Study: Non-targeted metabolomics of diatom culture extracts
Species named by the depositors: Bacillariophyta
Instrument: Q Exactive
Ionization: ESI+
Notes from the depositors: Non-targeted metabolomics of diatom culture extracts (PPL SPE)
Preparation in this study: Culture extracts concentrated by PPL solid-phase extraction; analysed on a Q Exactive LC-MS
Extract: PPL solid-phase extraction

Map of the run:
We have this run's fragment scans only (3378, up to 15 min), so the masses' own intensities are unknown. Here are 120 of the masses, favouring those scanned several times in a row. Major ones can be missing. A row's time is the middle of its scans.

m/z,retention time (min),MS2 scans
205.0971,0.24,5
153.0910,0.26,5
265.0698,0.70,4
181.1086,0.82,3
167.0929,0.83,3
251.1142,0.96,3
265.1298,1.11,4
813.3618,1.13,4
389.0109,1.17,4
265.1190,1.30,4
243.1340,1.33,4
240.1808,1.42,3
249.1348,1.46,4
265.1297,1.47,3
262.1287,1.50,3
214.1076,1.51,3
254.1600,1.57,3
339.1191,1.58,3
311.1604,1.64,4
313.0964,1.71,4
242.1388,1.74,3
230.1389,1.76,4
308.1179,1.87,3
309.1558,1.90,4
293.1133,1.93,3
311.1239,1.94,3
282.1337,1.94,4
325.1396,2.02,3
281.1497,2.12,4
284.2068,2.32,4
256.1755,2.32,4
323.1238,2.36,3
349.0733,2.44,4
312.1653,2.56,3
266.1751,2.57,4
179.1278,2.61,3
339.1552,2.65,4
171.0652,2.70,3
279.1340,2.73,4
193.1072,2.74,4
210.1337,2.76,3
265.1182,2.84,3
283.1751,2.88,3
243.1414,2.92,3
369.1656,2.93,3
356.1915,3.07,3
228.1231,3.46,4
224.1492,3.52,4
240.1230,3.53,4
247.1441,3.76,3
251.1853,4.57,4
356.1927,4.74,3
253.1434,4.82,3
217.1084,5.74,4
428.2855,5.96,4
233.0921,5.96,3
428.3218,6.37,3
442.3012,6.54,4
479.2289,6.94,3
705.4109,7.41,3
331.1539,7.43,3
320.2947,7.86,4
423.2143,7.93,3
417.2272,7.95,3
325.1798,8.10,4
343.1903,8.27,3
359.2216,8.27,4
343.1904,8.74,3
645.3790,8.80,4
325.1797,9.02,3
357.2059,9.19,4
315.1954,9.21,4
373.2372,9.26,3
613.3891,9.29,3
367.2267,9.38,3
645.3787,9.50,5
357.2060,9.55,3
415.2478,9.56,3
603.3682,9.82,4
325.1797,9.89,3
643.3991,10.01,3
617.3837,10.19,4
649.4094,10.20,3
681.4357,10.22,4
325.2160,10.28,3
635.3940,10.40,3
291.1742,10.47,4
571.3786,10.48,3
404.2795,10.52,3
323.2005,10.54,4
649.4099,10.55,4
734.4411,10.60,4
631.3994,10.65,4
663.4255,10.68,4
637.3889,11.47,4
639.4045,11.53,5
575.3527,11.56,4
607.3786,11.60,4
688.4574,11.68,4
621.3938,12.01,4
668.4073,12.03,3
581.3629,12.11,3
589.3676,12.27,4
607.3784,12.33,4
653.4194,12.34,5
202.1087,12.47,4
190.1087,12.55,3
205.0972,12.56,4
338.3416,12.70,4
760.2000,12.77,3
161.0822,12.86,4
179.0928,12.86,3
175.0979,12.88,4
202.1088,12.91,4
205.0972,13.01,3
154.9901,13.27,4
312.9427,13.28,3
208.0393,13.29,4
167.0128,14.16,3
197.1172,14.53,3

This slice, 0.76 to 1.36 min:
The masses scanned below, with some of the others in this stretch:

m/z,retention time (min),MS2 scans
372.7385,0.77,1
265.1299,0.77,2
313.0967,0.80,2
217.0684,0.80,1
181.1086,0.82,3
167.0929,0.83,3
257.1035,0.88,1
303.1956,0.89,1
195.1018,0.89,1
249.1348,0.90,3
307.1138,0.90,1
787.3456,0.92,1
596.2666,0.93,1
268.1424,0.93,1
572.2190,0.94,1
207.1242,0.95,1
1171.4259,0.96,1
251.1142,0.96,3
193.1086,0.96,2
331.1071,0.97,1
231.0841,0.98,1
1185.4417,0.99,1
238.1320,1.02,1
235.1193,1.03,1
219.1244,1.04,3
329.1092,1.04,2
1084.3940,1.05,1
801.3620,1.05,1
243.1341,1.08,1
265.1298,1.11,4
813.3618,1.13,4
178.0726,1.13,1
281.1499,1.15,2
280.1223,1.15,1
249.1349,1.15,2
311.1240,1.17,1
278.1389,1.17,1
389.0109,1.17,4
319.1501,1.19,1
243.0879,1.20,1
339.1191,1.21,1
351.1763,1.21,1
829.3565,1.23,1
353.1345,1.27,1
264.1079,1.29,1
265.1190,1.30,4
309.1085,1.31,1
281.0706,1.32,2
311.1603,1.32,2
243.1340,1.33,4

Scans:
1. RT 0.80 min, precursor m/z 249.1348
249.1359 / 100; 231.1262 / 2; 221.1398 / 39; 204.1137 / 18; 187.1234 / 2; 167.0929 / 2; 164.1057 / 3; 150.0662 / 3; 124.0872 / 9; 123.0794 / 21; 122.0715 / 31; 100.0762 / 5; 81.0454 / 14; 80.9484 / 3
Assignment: C12H17N4O2+; most likely C12H16N4O2 as [M+H]+. No structure assigned. Likely class: Diazines.
Possible structures for C12H16N4O2 [M+H]+ (probability): 0.13 CC(=CC=CO)N(C=O)Cc1cnc(C)nc1N (in silico); 0.87 none of these
Fragment ions: 81.0454 = C4H5N2+; 100.0762 = C5H10NO+; 122.0715 = C6H8N3+; 124.0872 = C6H10N3+; 150.0662 = C7H8N3O+ loss of C5H9NO; 167.0929 = C7H11N4O+ loss of C5H6O; 204.1137 = C11H14N3O+ loss of CH3NO; 249.1359 = precursor

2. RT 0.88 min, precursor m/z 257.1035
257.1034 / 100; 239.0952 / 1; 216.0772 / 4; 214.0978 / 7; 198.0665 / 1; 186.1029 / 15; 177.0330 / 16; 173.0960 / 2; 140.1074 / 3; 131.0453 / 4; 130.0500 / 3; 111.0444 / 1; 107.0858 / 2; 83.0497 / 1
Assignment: C13H13N4O2+; most likely C13H12N4O2 as [M+H]+. No structure assigned. Likely class: Pteridines and derivatives.
Possible structures for C13H12N4O2 [M+H]+ (probability): 0.50 Lumiflavin, Cc1cc2nc3c(O)nc(=O)nc-3n(C)c2cc1C; 0.50 none of these
Fragment ions: 83.0497 = C5H7O+; 111.0444 = C6H7O2+; 186.1029 = C11H12N3+ loss of C2HNO2; 198.0665 = C11H8N3O+ loss of C2H5NO; 214.0978 = C12H12N3O+ loss of HNCO; 216.0772 = C11H10N3O2+ loss of C2H3N; 257.1034 = precursor

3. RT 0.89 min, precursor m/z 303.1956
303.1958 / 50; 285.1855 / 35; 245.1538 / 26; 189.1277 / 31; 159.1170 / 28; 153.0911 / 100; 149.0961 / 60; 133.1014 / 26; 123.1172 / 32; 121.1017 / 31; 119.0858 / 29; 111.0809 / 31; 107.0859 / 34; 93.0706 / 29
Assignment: The ion is C19H27O3+.
Fragment ions: 93.0706 = C7H9+; 107.0859 = C8H11+; 111.0809 = C7H11O+; 119.0858 = C9H11+; 123.1172 = C9H15+; 153.0911 = C9H13O2+; 159.1170 = C12H15+; 189.1277 = C13H17O+; 245.1538 = C16H21O2+ loss of C3H6O; 285.1855 = C19H25O2+ loss of H2O; 303.1958 = precursor

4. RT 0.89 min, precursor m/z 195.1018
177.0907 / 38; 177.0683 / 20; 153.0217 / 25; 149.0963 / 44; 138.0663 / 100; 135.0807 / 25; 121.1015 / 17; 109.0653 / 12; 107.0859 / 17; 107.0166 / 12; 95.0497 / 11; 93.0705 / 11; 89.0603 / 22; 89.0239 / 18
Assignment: The ion is C11H15O3+.
Fragment ions: 89.0239 = C3H5O3+; 93.0705 = C7H9+; 95.0497 = C6H7O+; 107.0859 = C8H11+ loss of C3H4O3; 109.0653 = C7H9O+ loss of C4H6O2; 177.0907 = C11H13O2+ loss of H2O

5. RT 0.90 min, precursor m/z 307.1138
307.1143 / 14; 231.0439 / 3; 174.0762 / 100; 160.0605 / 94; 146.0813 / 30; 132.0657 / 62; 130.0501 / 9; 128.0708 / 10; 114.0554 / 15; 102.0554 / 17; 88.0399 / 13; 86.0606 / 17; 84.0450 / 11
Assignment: C11H19N2O8+; most likely C11H18N2O8 as [M+H]+. No structure assigned. Likely class: Carboxylic acids and derivatives.
Possible structures for C11H18N2O8 [M+H]+ (probability): 0.14 CC(C(=O)O)N(CCN(CC(=O)O)CC(=O)O)CC(=O)O; 0.04 COC(=O)CN(CCN(CC(=O)O)CC(=O)O)CC(=O)O (in silico); 0.03 CC(CN(CC(=O)O)CC(=O)O)N(CC(=O)O)CC(=O)O; 0.79 none of these
Fragment ions: 84.0450 = C4H6NO+; 86.0606 = C4H8NO+; 88.0399 = C3H6NO2+; 102.0554 = C4H8NO2+; 114.0554 = C5H8NO2+; 128.0708 = C6H10NO2+; 130.0501 = C5H8NO3+; 132.0657 = C5H10NO3+; 146.0813 = C6H12NO3+; 160.0605 = C6H10NO4+; 174.0762 = C7H12NO4+; 307.1143 = precursor

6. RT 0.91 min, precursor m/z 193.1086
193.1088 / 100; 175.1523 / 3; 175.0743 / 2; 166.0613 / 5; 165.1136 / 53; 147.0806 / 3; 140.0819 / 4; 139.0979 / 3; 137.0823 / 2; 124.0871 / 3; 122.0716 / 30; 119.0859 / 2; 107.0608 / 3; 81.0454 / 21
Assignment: The ion is C9H13N4O+.
Fragment ions: 81.0454 = C4H5N2+; 107.0608 = C6H7N2+ loss of C3H6N2O; 122.0716 = C6H8N3+ loss of C3H5NO; 124.0871 = C6H10N3+ loss of C3H3NO; 137.0823 = C6H9N4+ loss of C3H4O; 139.0979 = C6H11N4+ loss of C3H2O; 140.0819 = C6H10N3O+ loss of C3H3N; 165.1136 = C8H13N4+ loss of CO; 193.1088 = precursor

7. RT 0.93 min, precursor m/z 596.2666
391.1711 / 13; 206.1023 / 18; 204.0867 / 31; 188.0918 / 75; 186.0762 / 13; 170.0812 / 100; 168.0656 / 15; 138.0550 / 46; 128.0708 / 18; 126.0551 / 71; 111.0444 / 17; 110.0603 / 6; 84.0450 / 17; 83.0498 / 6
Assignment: C24H42N3O14+; most likely C24H41N3O14 as [M+H]+. No structure assigned. Likely class: Organooxygen compounds.
Fragment ions: 83.0498 = C5H7O+; 84.0450 = C4H6NO+; 110.0603 = C6H8NO+; 111.0444 = C6H7O2+; 126.0551 = C6H8NO2+; 128.0708 = C6H10NO2+; 138.0550 = C7H8NO2+; 168.0656 = C8H10NO3+; 170.0812 = C8H12NO3+; 186.0762 = C8H12NO4+; 188.0918 = C8H14NO4+; 204.0867 = C8H14NO5+; 206.1023 = C8H16NO5+; 391.1711 = C16H27N2O9+

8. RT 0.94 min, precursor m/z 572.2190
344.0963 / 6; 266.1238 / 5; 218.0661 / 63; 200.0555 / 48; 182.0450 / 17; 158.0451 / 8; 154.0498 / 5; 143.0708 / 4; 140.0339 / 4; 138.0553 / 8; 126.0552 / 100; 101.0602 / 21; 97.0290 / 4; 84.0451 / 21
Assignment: Best ion formula, uncertain: C22H38NO16+.
Fragment ions: 84.0451 = C4H6NO+; 101.0602 = C5H9O2+; 126.0552 = C6H8NO2+; 138.0553 = C7H8NO2+; 140.0339 = C6H6NO3+; 143.0708 = C7H11O3+; 154.0498 = C7H8NO3+; 158.0451 = C6H8NO4+; 182.0450 = C8H8NO4+; 200.0555 = C8H10NO5+; 218.0661 = C8H12NO6+; 266.1238 = C10H20NO7+

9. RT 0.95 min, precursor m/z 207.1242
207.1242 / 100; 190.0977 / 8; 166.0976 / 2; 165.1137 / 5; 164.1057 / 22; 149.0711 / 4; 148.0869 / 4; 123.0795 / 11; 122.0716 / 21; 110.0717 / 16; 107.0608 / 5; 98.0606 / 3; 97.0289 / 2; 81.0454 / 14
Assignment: The ion is C10H15N4O+.
Fragment ions: 81.0454 = C4H5N2+; 98.0606 = C5H8NO+; 107.0608 = C6H7N2+; 110.0717 = C5H8N3+ loss of C5H7NO; 122.0716 = C6H8N3+ loss of C4H7NO; 148.0869 = C8H10N3+ loss of C2H5NO; 149.0711 = C8H9N2O+ loss of C2H6N2; 164.1057 = C8H12N4+•; 165.1137 = C8H13N4+ loss of C2H2O; 166.0976 = C8H12N3O+ loss of C2H3N; 190.0977 = C10H12N3O+ loss of NH3; 207.1242 = precursor

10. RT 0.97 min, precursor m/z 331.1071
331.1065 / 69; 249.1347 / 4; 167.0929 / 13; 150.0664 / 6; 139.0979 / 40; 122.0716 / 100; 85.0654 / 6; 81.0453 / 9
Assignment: C12H19N4O5S+; most likely C12H18N4O5S as [M+H]+. No structure assigned.
Possible structures for C12H18N4O5S [M+H]+ (probability): 0.34 CC(=C(CCO)S(=O)(=O)O)N(C=O)Cc1cnc(C)nc1N; 0.66 none of these
Fragment ions: 81.0453 = C4H5N2+; 85.0654 = C5H9O+; 122.0716 = C6H8N3+; 139.0979 = C6H11N4+; 150.0664 = C7H8N3O+; 167.0929 = C7H11N4O+; 249.1347 = C12H17N4O2+ loss of H2O3S; 331.1065 = precursor

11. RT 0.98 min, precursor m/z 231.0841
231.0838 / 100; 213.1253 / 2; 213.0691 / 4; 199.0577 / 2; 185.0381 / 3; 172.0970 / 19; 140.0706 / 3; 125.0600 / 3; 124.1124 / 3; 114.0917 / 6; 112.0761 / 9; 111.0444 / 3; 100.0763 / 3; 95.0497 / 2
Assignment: Best ion formula, uncertain: C8H16NaO6+. This spectrum alone may not be enough to confirm it.

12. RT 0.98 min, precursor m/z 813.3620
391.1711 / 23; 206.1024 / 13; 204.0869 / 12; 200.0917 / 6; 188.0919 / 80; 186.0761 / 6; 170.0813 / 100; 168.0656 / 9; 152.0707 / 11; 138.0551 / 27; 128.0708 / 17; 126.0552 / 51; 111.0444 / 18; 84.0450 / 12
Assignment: The ion is C33H57N4O19+.
Fragment ions: 84.0450 = C4H6NO+; 111.0444 = C6H7O2+; 126.0552 = C6H8NO2+; 128.0708 = C6H10NO2+; 138.0551 = C7H8NO2+; 152.0707 = C8H10NO2+; 168.0656 = C8H10NO3+; 170.0813 = C8H12NO3+; 186.0761 = C8H12NO4+; 188.0919 = C8H14NO4+; 200.0917 = C9H14NO4+; 204.0869 = C8H14NO5+; 206.1024 = C8H16NO5+; 391.1711 = C16H27N2O9+

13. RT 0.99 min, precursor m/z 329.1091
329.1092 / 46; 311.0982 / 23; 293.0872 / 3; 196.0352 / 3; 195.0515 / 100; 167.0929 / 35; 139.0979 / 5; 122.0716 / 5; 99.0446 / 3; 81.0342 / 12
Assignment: C12H17N4O7+; most likely C12H16N4O7 as [M+H]+. No structure assigned. Likely class: Pteridines and derivatives.
Possible structures for C12H16N4O7 [M+H]+ (probability): 0.46 Cc1nc2c(=O)[nH]c(=O)[nH]c2n(CC(O)C(O)C(O)CO)c1=O; 0.54 none of these
Fragment ions: 81.0342 = C5H5O+; 122.0716 = C6H8N3+; 139.0979 = C6H11N4+; 167.0929 = C7H11N4O+; 195.0515 = C7H7N4O3+; 311.0982 = C12H15N4O6+ loss of H2O; 329.1092 = precursor

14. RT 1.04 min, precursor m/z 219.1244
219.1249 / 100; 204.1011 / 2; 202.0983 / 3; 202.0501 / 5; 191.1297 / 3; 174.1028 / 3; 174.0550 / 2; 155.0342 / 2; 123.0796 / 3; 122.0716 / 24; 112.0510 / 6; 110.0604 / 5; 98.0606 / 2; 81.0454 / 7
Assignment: Best ion formula, uncertain: C11H15N4O+.
Fragment ions: 81.0454 = C4H5N2+; 98.0606 = C5H8NO+; 110.0604 = C6H8NO+; 112.0510 = C4H6N3O+; 122.0716 = C6H8N3+ loss of C5H7NO; 174.1028 = C10H12N3+ loss of CH3NO; 191.1297 = C10H15N4+ loss of CO; 202.0983 = C11H12N3O+ loss of NH3; 219.1249 = precursor

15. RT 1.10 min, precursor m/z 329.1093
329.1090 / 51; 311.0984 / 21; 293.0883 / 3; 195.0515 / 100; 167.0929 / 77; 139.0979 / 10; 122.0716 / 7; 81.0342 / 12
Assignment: C12H17N4O7+; most likely C12H16N4O7 as [M+H]+. No structure assigned. Likely class: Pteridines and derivatives.
Possible structures for C12H16N4O7 [M+H]+ (probability): 0.46 Cc1nc2c(=O)[nH]c(=O)[nH]c2n(CC(O)C(O)C(O)CO)c1=O; 0.54 none of these
Fragment ions: 81.0342 = C5H5O+; 122.0716 = C6H8N3+; 139.0979 = C6H11N4+; 167.0929 = C7H11N4O+; 195.0515 = C7H7N4O3+; 311.0984 = C12H15N4O6+ loss of H2O; 329.1090 = precursor

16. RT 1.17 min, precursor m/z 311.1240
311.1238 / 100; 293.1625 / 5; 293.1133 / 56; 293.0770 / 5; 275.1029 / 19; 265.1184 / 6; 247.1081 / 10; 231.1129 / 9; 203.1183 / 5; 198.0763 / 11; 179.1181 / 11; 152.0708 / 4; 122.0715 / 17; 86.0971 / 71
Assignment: C14H19N2O6+; most likely C14H18N2O6 as [M+H]+. No structure assigned.
Possible structures for C14H18N2O6 [M+H]+ (probability): 0.15 O=C(O)CCCCN=CC=C1C=C(C(=O)O)NC(C(=O)O)C1; 0.85 none of these
Fragment ions: 86.0971 = C5H12N+; 152.0708 = C8H10NO2+; 179.1181 = C10H15N2O+; 198.0763 = C9H12NO4+; 203.1183 = C12H15N2O+; 231.1129 = C13H15N2O2+ loss of CH4O4; 247.1081 = C13H15N2O3+ loss of CH2O2 + H2O; 265.1184 = C13H17N2O4+ loss of CH2O2; 275.1029 = C14H15N2O4+ loss of 2 H2O; 293.1133 = C14H17N2O5+ loss of H2O; 311.1238 = precursor

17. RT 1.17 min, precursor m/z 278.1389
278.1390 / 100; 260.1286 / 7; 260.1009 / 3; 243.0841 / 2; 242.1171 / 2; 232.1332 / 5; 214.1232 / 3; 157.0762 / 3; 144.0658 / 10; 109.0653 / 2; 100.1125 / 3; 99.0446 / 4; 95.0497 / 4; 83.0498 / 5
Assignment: The ion is C15H20NO4+.
Fragment ions: 83.0498 = C5H7O+; 95.0497 = C6H7O+; 99.0446 = C5H7O2+; 100.1125 = C6H14N+; 109.0653 = C7H9O+; 144.0658 = C6H10NO3+; 214.1232 = C14H16NO+ loss of CH2O2 + H2O; 232.1332 = C14H18NO2+ loss of CH2O2; 242.1171 = C15H16NO2+ loss of 2 H2O; 260.1286 = C15H18NO3+ loss of H2O; 278.1390 = precursor

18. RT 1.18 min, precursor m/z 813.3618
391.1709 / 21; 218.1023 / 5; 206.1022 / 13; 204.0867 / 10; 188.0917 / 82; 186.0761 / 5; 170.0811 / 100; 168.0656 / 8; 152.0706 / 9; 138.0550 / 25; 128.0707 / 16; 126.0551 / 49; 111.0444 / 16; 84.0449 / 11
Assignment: The ion is C33H57N4O19+.
Fragment ions: 84.0449 = C4H6NO+; 111.0444 = C6H7O2+; 126.0551 = C6H8NO2+; 128.0707 = C6H10NO2+; 138.0550 = C7H8NO2+; 152.0706 = C8H10NO2+; 168.0656 = C8H10NO3+; 170.0811 = C8H12NO3+; 186.0761 = C8H12NO4+; 188.0917 = C8H14NO4+; 204.0867 = C8H14NO5+; 206.1022 = C8H16NO5+; 218.1023 = C9H16NO5+; 391.1709 = C16H27N2O9+

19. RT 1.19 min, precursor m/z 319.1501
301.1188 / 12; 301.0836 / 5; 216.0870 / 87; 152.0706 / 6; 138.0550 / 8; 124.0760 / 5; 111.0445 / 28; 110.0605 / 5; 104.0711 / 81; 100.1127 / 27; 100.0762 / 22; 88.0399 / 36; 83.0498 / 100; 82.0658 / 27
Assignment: Best ion formula, uncertain: C13H23N2O7+.
Fragment ions: 82.0658 = C5H8N+; 83.0498 = C5H7O+; 88.0399 = C3H6NO2+; 100.0762 = C5H10NO+; 100.1127 = C6H14N+; 104.0711 = C4H10NO2+; 110.0605 = C6H8NO+; 111.0445 = C6H7O2+; 124.0760 = C7H10NO+; 138.0550 = C7H8NO2+; 152.0706 = C8H10NO2+; 216.0870 = C9H14NO5+

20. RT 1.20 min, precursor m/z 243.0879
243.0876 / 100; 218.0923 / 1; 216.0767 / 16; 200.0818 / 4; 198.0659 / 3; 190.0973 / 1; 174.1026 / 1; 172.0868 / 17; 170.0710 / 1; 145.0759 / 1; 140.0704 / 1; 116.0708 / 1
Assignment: Putatively lumichrome (C12H10N4O2, [M+H]+): Cc1cc2nc3nc(O)nc(O)c3nc2cc1C. (Organoheterocyclic compounds > Pteridines and derivatives).
Fragment ions: 172.0868 = C10H10N3+ loss of C2HNO2; 198.0659 = C11H8N3O+ loss of CH3NO; 200.0818 = C11H10N3O+ loss of HNCO; 216.0767 = C11H10N3O2+ loss of HCN; 243.0876 = precursor

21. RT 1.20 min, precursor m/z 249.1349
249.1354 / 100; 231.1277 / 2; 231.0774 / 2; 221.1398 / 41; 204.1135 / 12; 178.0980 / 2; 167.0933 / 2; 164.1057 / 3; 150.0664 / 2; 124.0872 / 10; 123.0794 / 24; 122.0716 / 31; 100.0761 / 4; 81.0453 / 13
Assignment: C12H17N4O2+; most likely C12H16N4O2 as [M+H]+. No structure assigned. Likely class: Diazines.
Possible structures for C12H16N4O2 [M+H]+ (probability): 0.13 CC(=CC=CO)N(C=O)Cc1cnc(C)nc1N (in silico); 0.87 none of these
Fragment ions: 81.0453 = C4H5N2+; 100.0761 = C5H10NO+; 122.0716 = C6H8N3+; 124.0872 = C6H10N3+; 150.0664 = C7H8N3O+ loss of C5H9NO; 167.0933 = C7H11N4O+ loss of C5H6O; 178.0980 = C9H12N3O+ loss of C3H5NO; 204.1135 = C11H14N3O+ loss of CH3NO; 249.1354 = precursor

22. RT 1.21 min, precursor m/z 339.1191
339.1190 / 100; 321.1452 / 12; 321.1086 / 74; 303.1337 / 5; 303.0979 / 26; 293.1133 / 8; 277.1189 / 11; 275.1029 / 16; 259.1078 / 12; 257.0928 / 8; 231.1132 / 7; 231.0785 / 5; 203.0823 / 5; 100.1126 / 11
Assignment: The ion is C15H19N2O7+.
Fragment ions: 100.1126 = C6H14N+; 203.0823 = C11H11N2O2+; 231.1132 = C13H15N2O2+; 257.0928 = C14H13N2O3+; 259.1078 = C14H15N2O3+ loss of CH4O4; 275.1029 = C14H15N2O4+ loss of CH2O2 + H2O; 277.1189 = C14H17N2O4+ loss of CH2O3; 293.1133 = C14H17N2O5+ loss of CH2O2; 303.0979 = C15H15N2O5+ loss of 2 H2O; 321.1086 = C15H17N2O6+ loss of H2O; 339.1190 = precursor

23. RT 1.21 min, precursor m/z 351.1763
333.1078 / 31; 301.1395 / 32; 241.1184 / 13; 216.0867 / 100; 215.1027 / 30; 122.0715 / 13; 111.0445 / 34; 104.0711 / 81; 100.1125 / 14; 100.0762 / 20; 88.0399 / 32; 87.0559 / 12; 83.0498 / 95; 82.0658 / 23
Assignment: Best ion formula, uncertain: C14H27N2O8+. Another ion of the same compound would help confirm this.
Fragment ions: 82.0658 = C5H8N+; 83.0498 = C5H7O+; 87.0559 = C3H7N2O+; 88.0399 = C3H6NO2+; 100.0762 = C5H10NO+; 100.1125 = C6H14N+; 104.0711 = C4H10NO2+; 111.0445 = C6H7O2+; 215.1027 = C9H15N2O4+; 216.0867 = C9H14NO5+; 241.1184 = C11H17N2O4+; 301.1395 = C13H21N2O6+

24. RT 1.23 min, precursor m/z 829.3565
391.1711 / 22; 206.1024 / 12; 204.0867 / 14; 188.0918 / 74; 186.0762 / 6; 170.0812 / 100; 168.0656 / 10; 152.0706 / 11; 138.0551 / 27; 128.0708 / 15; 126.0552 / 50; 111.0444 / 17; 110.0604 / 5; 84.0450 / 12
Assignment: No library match. No confident formula. Low-mass fragments fit 170.0812 C8H12NO3+, 168.0656 C8H10NO3+, 152.0706 C8H10NO2+, 138.0551 C7H8NO2+, 128.0708 C6H10NO2+, 126.0552 C6H8NO2+, 111.0444 C6H7O2+, 110.0604 C6H8NO+.

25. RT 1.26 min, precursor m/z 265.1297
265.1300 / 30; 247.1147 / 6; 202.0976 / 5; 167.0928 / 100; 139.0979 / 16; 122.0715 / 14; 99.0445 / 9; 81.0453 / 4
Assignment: C12H17N4O3+; most likely C12H16N4O3 as [M+H]+. No structure assigned.
Fragment ions: 99.0445 = C5H7O2+; 122.0715 = C6H8N3+; 139.0979 = C6H11N4+; 167.0928 = C7H11N4O+ loss of C5H6O2; 202.0976 = C11H12N3O+ loss of CH5NO2; 265.1300 = precursor

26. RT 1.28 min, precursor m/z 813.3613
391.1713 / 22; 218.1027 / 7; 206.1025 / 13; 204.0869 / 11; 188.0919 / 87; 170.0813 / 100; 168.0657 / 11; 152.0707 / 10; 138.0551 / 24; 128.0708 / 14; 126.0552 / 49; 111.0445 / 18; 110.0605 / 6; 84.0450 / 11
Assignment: The ion is C33H57N4O19+.
Fragment ions: 84.0450 = C4H6NO+; 110.0605 = C6H8NO+; 111.0445 = C6H7O2+; 126.0552 = C6H8NO2+; 128.0708 = C6H10NO2+; 138.0551 = C7H8NO2+; 152.0707 = C8H10NO2+; 168.0657 = C8H10NO3+; 170.0813 = C8H12NO3+; 188.0919 = C8H14NO4+; 204.0869 = C8H14NO5+; 206.1025 = C8H16NO5+; 218.1027 = C9H16NO5+; 391.1713 = C16H27N2O9+

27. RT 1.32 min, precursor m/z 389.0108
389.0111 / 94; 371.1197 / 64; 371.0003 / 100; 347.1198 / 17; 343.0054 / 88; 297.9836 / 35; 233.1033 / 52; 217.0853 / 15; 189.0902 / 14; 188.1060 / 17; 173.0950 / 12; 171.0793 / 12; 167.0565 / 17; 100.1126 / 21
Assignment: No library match. No confident formula. Losses from the precursor: H2O to 371.0003, CH2O2 to 343.0054. Low-mass fragments fit 167.0565 C6H7N4O2+, 100.1126 C6H14N+.

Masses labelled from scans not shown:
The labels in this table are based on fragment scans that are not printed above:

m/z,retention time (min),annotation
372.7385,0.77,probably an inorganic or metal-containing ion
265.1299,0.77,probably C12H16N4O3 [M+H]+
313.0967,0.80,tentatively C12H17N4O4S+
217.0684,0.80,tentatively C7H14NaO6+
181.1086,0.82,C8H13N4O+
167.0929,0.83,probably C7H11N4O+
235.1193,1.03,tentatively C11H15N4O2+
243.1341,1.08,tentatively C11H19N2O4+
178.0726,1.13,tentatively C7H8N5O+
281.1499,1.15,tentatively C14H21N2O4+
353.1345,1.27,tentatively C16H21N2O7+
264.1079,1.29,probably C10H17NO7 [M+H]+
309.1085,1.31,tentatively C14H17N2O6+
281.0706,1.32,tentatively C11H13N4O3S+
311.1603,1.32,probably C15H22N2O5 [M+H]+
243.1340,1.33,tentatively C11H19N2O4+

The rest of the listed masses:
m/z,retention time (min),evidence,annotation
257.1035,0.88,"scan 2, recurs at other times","probably C13H12N4O2 [M+H]+ (perhaps background, or a peak's tail)"
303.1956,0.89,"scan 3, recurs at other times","C19H27O3+ (perhaps background, or a peak's tail)"
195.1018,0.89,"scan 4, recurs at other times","C11H15O3+ (perhaps background, or a peak's tail)"
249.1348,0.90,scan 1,probably C12H16N4O2 [M+H]+
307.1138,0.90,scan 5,probably C11H18N2O8 [M+H]+
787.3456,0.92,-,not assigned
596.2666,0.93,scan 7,probably C24H41N3O14 [M+H]+
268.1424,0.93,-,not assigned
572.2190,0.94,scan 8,tentatively C22H38NO16+
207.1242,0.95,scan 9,C10H15N4O+
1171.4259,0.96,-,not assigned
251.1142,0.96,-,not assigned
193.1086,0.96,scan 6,C9H13N4O+
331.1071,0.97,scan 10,probably C12H18N4O5S [M+H]+
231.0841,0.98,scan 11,tentatively C8H16NaO6+
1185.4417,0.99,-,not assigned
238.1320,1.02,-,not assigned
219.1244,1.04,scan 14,tentatively C11H15N4O+
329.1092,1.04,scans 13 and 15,probably C12H16N4O7 [M+H]+
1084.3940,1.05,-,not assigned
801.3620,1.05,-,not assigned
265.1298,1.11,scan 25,probably C12H16N4O3 [M+H]+
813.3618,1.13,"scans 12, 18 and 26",C33H57N4O19+
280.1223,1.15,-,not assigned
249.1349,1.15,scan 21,probably C12H16N4O2 [M+H]+
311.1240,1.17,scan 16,probably C14H18N2O6 [M+H]+
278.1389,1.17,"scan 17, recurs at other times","C15H20NO4+ (perhaps background, or a peak's tail)"
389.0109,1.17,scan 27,not assigned
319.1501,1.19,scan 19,tentatively C13H23N2O7+
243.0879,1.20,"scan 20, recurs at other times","putatively lumichrome, C12H10N4O2 [M+H]+ (perhaps background, or a peak's tail)"
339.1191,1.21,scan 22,C15H19N2O7+
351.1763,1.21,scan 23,tentatively C14H27N2O8+
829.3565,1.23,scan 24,not assigned
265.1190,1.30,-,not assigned